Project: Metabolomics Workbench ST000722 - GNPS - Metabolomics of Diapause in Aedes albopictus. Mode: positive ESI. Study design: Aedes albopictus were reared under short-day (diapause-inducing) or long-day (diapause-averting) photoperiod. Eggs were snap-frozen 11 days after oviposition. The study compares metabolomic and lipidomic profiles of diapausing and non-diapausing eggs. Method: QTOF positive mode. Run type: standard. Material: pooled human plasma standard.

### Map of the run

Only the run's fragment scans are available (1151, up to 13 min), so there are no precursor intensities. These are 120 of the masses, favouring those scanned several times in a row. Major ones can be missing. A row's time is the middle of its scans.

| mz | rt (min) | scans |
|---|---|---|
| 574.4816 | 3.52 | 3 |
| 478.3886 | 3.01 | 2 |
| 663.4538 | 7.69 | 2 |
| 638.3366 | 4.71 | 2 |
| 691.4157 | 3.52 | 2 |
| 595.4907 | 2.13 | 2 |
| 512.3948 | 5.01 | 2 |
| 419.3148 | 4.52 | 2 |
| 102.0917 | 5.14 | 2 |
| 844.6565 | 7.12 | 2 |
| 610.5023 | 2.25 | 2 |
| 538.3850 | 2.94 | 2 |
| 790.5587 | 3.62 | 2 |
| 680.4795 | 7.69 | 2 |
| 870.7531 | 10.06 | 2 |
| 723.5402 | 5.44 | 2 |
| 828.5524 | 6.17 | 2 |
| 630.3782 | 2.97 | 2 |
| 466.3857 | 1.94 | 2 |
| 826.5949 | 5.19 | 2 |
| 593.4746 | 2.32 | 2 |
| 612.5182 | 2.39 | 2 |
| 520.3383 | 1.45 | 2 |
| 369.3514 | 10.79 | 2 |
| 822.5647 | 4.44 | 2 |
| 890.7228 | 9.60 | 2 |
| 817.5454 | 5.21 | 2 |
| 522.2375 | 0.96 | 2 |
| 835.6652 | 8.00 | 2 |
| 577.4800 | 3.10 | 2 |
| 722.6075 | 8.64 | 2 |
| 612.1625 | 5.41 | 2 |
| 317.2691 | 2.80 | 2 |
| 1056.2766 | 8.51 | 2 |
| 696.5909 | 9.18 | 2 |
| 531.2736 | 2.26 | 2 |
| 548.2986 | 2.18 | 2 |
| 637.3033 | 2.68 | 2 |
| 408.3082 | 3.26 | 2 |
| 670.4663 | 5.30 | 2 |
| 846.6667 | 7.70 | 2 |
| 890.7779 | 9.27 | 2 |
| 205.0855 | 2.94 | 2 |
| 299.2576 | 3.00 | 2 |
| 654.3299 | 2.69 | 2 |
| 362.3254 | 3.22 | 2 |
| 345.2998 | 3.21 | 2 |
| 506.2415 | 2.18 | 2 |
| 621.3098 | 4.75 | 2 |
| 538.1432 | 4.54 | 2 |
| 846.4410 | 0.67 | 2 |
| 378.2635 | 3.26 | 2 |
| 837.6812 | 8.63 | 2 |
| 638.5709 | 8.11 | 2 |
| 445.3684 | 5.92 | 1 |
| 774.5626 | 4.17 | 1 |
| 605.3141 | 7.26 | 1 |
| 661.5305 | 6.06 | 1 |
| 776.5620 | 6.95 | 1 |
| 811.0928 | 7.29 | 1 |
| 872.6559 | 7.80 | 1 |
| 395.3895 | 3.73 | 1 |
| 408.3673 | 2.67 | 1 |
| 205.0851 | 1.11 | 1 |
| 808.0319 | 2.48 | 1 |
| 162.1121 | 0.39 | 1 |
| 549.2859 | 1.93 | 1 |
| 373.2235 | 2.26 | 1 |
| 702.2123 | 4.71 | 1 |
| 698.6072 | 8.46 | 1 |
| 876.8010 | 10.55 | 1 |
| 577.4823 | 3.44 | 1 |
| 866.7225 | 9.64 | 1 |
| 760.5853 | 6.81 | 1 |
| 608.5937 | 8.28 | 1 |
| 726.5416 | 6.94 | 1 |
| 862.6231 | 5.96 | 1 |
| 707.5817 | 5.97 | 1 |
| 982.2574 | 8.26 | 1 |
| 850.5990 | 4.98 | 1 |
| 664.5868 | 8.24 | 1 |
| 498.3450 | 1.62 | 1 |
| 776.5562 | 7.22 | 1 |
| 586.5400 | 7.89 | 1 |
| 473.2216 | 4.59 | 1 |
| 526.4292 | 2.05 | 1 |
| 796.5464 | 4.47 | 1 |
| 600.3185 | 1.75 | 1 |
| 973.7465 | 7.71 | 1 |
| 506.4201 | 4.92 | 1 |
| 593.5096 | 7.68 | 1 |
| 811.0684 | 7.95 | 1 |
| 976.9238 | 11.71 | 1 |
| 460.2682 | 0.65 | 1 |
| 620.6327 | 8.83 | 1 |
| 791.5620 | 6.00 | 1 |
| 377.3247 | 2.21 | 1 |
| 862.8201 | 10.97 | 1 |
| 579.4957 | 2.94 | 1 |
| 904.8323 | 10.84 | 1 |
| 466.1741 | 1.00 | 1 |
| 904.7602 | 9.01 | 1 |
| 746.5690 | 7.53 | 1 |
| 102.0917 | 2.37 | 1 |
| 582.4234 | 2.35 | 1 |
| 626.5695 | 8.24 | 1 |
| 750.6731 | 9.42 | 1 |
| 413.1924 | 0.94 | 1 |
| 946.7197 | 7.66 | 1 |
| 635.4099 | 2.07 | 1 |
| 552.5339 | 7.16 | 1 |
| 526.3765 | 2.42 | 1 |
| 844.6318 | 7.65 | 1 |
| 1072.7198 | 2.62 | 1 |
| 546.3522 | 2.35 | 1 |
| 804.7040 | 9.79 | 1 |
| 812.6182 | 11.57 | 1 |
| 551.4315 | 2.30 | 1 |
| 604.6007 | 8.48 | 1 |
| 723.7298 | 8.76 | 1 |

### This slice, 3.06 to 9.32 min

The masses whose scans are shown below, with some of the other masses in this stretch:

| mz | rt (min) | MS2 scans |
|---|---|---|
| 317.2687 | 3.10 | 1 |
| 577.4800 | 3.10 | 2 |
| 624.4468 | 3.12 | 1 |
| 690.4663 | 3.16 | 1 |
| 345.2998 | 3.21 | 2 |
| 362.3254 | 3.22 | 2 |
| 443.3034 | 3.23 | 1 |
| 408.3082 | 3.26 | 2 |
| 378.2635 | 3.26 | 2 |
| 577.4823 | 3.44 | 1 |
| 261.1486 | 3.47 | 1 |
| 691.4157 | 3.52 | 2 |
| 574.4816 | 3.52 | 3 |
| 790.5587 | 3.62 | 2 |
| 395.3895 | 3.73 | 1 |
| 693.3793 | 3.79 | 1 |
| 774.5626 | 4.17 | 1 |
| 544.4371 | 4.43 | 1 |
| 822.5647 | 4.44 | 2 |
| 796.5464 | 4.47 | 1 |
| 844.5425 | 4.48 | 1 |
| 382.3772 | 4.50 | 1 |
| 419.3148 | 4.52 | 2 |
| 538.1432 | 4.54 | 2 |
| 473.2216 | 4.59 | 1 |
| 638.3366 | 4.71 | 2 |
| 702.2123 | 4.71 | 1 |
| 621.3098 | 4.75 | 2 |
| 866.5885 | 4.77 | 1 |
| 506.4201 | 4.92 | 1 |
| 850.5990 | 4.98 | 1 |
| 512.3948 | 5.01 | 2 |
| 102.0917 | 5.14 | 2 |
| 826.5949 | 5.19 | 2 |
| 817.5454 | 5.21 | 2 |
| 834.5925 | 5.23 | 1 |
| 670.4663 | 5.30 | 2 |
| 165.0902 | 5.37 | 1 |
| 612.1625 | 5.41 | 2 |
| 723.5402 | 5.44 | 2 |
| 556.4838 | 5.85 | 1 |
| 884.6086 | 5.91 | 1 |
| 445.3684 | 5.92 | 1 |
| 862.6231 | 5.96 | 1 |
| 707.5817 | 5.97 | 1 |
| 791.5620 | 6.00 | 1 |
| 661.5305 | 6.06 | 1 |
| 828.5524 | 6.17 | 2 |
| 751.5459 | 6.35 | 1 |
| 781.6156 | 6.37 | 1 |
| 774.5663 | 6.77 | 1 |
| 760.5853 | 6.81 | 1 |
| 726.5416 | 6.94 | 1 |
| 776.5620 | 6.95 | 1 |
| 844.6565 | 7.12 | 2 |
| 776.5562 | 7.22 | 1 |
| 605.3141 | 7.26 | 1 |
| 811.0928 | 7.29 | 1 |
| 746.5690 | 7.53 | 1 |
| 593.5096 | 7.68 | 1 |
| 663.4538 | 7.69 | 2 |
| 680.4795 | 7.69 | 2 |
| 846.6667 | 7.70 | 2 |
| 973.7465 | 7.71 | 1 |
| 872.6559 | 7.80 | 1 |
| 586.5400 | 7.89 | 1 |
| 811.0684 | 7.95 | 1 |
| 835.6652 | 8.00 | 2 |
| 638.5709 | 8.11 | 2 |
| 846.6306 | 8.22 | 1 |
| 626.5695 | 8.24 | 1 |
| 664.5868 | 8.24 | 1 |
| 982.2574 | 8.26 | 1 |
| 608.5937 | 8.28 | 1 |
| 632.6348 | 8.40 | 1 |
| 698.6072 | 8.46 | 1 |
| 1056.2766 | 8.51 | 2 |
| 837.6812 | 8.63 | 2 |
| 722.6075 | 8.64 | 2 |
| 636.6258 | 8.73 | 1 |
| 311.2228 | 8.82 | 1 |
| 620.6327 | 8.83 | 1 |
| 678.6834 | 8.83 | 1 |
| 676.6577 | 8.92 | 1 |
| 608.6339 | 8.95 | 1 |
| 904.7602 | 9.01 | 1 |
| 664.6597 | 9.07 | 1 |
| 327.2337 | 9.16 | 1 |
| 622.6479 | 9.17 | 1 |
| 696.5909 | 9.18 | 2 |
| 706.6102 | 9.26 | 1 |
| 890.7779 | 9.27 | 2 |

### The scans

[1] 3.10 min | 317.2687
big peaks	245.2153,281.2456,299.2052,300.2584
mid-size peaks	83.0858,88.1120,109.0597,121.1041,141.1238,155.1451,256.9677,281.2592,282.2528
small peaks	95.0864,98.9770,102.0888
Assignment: Ion formula C18H37O4+; adduct and structure open. This scan alone may not settle the call.

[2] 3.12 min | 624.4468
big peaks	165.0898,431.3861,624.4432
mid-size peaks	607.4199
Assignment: Neutral losses: NH3 to 607.4199. Formula: undetermined. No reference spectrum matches.

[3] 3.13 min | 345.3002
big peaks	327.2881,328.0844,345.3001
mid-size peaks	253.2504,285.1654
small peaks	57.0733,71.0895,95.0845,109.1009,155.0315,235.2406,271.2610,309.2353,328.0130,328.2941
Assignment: Likely formula C20H40O4 ([M+H]+, ion C20H41O4+). This scan alone may not settle the call.
Peak assignments:
327.2881 = C20H39O3+ (H2O lost)
345.3001 = C20H41O4+ (precursor)

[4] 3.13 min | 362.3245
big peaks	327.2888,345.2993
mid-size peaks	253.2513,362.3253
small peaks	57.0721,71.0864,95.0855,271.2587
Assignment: Comes out with scan 3, and the two masses fit one molecule, C20H40O4, as [M+H]+ there and [M+NH4]+ here. Likely the lipid MG 17:0 (C20H40O4, [M+NH4]+).
Peak assignments:
327.2888 = C20H39O3+ (H2O + NH3 lost)
345.2993 = C20H41O4+ (NH3 lost)
362.3253 = C20H44NO4+ (precursor)

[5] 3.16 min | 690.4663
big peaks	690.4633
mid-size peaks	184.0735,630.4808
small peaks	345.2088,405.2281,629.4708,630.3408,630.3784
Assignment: Formula candidates: C36H65N3NaO8+ 0.14. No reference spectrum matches.

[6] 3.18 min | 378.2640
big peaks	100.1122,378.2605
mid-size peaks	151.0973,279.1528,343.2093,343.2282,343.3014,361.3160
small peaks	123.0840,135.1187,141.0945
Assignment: Neutral losses: H2O + NH3 to 343.2282. Formula candidates: C22H36NO4+ 0.72. If C22H36NO4+: assigned product ions: 343.2282 C22H31O3+, 151.0973 C6H15O4+, 100.1122 C6H14N+. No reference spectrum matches.

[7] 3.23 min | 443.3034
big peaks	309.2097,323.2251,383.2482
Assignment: Formula candidates: C30H39N2O+ 0.12. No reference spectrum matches.

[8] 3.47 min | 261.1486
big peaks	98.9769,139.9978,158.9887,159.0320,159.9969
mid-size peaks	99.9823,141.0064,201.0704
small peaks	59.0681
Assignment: Ion formula C16H21O3+; adduct and structure open. This ion alone may not settle the call.

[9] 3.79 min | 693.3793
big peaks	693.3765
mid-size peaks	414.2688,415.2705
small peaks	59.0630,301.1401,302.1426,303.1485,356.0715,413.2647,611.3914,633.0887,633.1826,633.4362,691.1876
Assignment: Formula candidates: C32H57N2O14+ 0.11. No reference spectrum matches.

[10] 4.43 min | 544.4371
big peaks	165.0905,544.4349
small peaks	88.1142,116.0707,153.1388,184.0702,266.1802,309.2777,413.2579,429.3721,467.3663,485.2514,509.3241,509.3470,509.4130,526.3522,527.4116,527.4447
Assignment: Best ion formula, uncertain: C34H58NO4+. This scan alone may not settle the call.
Peak assignments:
116.0707 = C5H10NO2+
165.0905 = C10H13O2+
309.2777 = C20H37O2+
429.3721 = C29H49O2+
527.4116 = C34H55O4+ (NH3 lost)
544.4349 = C34H58NO4+ (precursor)

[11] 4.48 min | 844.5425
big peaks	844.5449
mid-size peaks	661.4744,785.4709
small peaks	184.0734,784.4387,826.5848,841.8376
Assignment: Likely the lipid PC 38:6;O (C46H80NO9P, [M+Na]+).
Peak assignments:
785.4709 = C43H71NaO9P+ (C3H9N lost)
844.5449 = C46H80NNaO9P+ (precursor)

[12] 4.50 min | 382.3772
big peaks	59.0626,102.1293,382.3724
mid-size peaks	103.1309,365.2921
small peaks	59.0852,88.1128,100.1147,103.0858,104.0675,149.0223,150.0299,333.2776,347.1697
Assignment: Low-mass fragments fit 150.0299 C6H4N3O2+, 103.0858 C4H11N2O+, 88.1128 C5H14N+. Formula: undetermined. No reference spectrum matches.

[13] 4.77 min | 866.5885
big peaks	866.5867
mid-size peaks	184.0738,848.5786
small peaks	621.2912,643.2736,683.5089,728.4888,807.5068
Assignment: Likely the lipid PC 40:6;O2 (C48H84NO10P, [M+H]+).
Peak assignments:
184.0738 = C5H15NO4P+
728.4888 = C39H71NO9P+
848.5786 = C48H83NO9P+ (H2O lost)
866.5867 = C48H85NO10P+ (precursor)

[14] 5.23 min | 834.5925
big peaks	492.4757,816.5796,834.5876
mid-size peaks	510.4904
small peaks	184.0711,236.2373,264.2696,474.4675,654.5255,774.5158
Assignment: Neutral losses: C12H20O10 to 510.4904. Formula: undetermined. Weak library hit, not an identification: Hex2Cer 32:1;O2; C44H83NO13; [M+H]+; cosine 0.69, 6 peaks.

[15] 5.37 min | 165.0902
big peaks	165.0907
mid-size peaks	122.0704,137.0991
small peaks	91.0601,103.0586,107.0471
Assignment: Likely formula C10H12O2 ([M+H]+, ion C10H13O2+).

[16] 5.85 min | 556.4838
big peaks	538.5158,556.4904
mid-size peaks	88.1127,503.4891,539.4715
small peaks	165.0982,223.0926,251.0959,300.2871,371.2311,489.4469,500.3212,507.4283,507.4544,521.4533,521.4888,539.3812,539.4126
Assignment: Low-mass fragments fit 88.1127 C5H14N+. Formula: undetermined. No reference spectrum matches.

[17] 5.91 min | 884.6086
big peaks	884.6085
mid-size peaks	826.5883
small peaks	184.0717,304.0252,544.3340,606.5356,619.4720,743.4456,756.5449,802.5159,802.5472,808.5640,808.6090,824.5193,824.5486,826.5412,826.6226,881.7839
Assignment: Best ion formula, uncertain: C46H87NNaO13+. This ion alone may not settle the call.

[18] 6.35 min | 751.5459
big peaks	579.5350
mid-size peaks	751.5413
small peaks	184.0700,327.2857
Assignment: Best ion formula, uncertain: C40H80O10P+.
Peak assignments:
579.5350 = C37H71O4+
751.5413 = C40H80O10P+ (precursor)

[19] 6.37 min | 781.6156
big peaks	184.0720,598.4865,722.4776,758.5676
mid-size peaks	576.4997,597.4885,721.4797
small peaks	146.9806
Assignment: Ion formula C45H86N2O6P+; adduct and structure open.

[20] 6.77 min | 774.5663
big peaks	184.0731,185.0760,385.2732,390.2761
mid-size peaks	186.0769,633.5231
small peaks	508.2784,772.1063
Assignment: Likely the lipid PC 34:2;O (C42H80NO9P, [M+H]+).
Peak assignments:
184.0731 = C5H15NO4P+
390.2761 = C20H41NO4P+
633.5231 = C36H74O6P+

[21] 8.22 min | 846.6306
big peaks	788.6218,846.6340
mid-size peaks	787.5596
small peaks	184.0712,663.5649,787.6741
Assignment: Best ion formula, uncertain: C48H90NNaO7P+.

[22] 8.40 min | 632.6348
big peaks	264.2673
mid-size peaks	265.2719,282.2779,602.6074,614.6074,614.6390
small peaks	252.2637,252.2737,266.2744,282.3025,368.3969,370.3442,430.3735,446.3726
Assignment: Best ion formula, uncertain: C42H82NO2+. Likely class: Sphingolipids.
Peak assignments:
264.2673 = C18H34N+
282.2779 = C18H36NO+

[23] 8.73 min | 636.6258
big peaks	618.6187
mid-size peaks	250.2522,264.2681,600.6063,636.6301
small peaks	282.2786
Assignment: A weak lead: Cer 41:1;O2, C41H81NO3, [M+H]+.
Peak assignments:
250.2522 = C17H32N+
264.2681 = C18H34N+
282.2786 = C18H36NO+
600.6063 = C41H78NO+ (2 H2O lost)
618.6187 = C41H80NO2+ (H2O lost)
636.6301 = C41H82NO3+ (precursor)

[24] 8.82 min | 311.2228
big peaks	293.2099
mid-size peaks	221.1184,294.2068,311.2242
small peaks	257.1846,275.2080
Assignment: Likely formula C18H30O4 ([M+H]+, ion C18H31O4+). This scan alone may not settle the call.
Peak assignments:
293.2099 = C18H29O3+ (H2O lost)
311.2242 = C18H31O4+ (precursor)

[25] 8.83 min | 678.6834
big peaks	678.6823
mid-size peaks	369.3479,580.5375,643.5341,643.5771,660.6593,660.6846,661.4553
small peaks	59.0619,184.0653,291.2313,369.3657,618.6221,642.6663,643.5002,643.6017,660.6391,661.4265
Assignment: Formula: undetermined. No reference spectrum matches.

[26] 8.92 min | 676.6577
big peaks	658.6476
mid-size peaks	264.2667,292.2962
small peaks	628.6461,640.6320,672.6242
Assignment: Neutral losses: H2O to 658.6476. Formula candidates: C44H86NO3+ 0.91. Top candidate: [M+H]+ of C44H85NO3. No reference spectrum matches.

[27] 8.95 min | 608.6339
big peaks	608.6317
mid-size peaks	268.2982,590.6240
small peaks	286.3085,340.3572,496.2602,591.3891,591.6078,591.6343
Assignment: Likely formula C40H81NO2 ([M+H]+, ion C40H82NO2+).
Peak assignments:
340.3572 = C22H46NO+
590.6240 = C40H80NO+ (H2O lost)
591.6078 = C40H79O2+ (NH3 lost)
608.6317 = C40H82NO2+ (precursor)

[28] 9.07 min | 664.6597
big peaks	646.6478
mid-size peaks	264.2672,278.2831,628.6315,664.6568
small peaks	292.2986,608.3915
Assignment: A weak lead: Cer 43:1;O2, C43H85NO3, [M+H]+. This ion alone may not settle the call.
Peak assignments:
278.2831 = C19H36N+
646.6478 = C43H84NO2+ (H2O lost)
664.6568 = C43H86NO3+ (precursor)

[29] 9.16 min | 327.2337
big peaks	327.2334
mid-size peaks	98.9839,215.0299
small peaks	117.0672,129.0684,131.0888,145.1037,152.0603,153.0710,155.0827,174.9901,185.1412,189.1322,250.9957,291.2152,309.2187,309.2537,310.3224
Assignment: Formula: undetermined. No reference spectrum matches.

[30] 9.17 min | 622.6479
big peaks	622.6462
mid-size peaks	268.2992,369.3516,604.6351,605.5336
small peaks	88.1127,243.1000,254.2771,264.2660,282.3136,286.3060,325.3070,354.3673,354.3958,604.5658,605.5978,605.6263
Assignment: Ion formula C41H84NO2+; adduct and structure open. This scan alone may not settle the call.

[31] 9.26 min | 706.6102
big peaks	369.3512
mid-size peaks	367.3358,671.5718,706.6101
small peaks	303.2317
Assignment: Lipid CE 20:4;O (C47H76O3, [M+NH4]+); chains and positions are not fixed.
Peak assignments:
303.2317 = C20H31O2+
367.3358 = C27H43+
369.3512 = C27H45+
706.6101 = C47H80NO3+ (precursor)

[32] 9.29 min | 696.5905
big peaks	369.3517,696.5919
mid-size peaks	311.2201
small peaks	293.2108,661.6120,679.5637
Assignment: Likely formula C45H74O4 ([M+NH4]+, ion C45H78NO4+).
Peak assignments:
293.2108 = C18H29O3+
369.3517 = C27H45+
679.5637 = C45H75O4+ (NH3 lost)
696.5919 = C45H78NO4+ (precursor)

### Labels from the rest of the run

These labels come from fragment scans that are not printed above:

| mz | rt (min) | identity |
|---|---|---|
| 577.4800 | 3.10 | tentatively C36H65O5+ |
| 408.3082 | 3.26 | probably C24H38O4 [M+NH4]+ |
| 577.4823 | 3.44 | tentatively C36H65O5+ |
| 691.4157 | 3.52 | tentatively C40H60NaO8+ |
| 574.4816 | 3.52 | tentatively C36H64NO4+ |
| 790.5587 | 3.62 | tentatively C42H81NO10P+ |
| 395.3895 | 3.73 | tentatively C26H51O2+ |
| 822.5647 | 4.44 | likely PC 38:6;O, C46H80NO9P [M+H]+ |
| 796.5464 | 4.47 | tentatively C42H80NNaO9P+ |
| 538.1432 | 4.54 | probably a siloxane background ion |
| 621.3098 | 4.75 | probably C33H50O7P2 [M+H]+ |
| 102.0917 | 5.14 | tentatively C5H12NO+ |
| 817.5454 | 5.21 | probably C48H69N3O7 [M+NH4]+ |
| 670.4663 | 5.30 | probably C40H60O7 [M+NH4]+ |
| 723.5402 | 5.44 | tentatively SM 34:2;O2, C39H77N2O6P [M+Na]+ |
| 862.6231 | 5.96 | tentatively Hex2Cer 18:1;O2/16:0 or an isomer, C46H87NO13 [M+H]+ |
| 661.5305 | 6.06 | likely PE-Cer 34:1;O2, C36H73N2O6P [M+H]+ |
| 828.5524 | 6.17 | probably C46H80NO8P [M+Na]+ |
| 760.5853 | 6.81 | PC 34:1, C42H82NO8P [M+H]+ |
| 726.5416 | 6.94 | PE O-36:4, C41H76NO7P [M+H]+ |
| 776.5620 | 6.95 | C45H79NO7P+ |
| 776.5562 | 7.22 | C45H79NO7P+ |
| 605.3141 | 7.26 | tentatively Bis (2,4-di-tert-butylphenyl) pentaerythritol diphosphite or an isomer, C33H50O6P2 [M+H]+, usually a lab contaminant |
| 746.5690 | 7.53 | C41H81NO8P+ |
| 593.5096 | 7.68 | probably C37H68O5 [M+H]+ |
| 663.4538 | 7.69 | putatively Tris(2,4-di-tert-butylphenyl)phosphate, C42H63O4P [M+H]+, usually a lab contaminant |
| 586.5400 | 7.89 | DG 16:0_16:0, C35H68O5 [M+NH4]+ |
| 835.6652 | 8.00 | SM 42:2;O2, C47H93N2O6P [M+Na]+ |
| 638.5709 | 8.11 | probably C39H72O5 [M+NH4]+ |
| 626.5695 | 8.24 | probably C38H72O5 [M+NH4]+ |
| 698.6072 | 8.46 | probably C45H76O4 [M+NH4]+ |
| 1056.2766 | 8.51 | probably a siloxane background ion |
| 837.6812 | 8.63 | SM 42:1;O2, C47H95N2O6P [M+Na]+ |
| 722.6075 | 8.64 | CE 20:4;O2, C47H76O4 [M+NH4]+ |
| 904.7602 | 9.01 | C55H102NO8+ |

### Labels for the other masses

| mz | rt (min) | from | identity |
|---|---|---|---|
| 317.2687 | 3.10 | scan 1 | probably C18H37O4+ |
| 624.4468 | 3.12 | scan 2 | unlabelled |
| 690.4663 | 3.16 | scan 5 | unlabelled |
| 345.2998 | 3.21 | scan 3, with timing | probably [M+H]+ of the molecule that gives 362.3254 (likely MG 17:0) |
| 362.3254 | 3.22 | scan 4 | likely MG 17:0, C20H40O4 [M+NH4]+ |
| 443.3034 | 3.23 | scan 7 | unlabelled |
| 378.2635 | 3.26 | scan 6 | unlabelled |
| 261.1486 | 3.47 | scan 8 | probably C16H21O3+ |
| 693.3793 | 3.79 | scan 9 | unlabelled |
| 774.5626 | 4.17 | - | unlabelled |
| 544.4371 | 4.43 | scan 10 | tentatively C34H58NO4+ |
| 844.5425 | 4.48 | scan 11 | likely PC 38:6;O, C46H80NO9P [M+Na]+ |
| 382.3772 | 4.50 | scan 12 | unlabelled |
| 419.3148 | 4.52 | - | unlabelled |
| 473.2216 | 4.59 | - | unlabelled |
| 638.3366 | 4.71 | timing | probably [M+NH4]+ of the molecule that gives 621.3098 (C33H50O7P2) |
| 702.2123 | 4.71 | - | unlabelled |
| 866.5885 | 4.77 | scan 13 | likely PC 40:6;O2, C48H84NO10P [M+H]+ |
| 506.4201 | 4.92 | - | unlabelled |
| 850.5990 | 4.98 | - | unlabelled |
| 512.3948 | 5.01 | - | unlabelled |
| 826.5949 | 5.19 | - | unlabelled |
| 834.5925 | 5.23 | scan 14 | unlabelled |
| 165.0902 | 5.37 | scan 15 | probably C10H12O2 [M+H]+ |
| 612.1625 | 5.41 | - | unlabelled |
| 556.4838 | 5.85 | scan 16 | unlabelled |
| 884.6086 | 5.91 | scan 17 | tentatively C46H87NNaO13+ |
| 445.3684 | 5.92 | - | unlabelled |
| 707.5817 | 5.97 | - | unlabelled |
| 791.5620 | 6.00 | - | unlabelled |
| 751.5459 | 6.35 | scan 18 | tentatively C40H80O10P+ |
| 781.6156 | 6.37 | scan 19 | probably C45H86N2O6P+ |
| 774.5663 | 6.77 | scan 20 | likely PC 34:2;O, C42H80NO9P [M+H]+ |
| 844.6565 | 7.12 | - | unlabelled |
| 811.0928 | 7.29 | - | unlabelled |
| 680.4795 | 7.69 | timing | probably [M+NH4]+ of the molecule that gives 663.4538 (putatively Tris(2,4-di-tert-butylphenyl)phosphate), usually a lab contaminant |
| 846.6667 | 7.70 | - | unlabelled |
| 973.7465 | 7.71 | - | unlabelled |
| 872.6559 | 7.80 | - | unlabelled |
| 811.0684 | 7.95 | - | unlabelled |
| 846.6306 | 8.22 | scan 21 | tentatively C48H90NNaO7P+ |
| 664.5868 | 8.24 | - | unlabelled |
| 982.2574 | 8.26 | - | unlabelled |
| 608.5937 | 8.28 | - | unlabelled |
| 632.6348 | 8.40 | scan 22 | tentatively C42H82NO2+ |
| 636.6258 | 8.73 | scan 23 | tentatively Cer 41:1;O2, C41H81NO3 [M+H]+ |
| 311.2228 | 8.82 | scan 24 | probably C18H30O4 [M+H]+ |
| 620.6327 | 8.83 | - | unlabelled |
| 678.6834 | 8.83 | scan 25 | unlabelled |
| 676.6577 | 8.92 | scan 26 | unlabelled |
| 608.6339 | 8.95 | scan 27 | probably C40H81NO2 [M+H]+ |
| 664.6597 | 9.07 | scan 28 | tentatively Cer 43:1;O2, C43H85NO3 [M+H]+ |
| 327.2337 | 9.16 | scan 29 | unlabelled |
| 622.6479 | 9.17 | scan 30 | probably C41H84NO2+ |
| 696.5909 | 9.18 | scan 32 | probably C45H74O4 [M+NH4]+ |
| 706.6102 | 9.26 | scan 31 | CE 20:4;O, C47H76O3 [M+NH4]+ |
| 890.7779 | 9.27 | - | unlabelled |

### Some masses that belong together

- At 3.22 min, 2 masses probably come from one molecule, likely MG 17:0 (C20H40O4): 362.3254 [M+NH4]+ and 345.2998 [M+H]+.
- At 4.75 min, 2 masses probably come from one molecule, C33H50O7P2: 621.3098 [M+H]+ and 638.3366 [M+NH4]+.
- At 7.69 min, 2 masses probably come from one molecule, putatively Tris(2,4-di-tert-butylphenyl)phosphate (C42H63O4P), usually a lab contaminant: 663.4538 [M+H]+ and 680.4795 [M+NH4]+.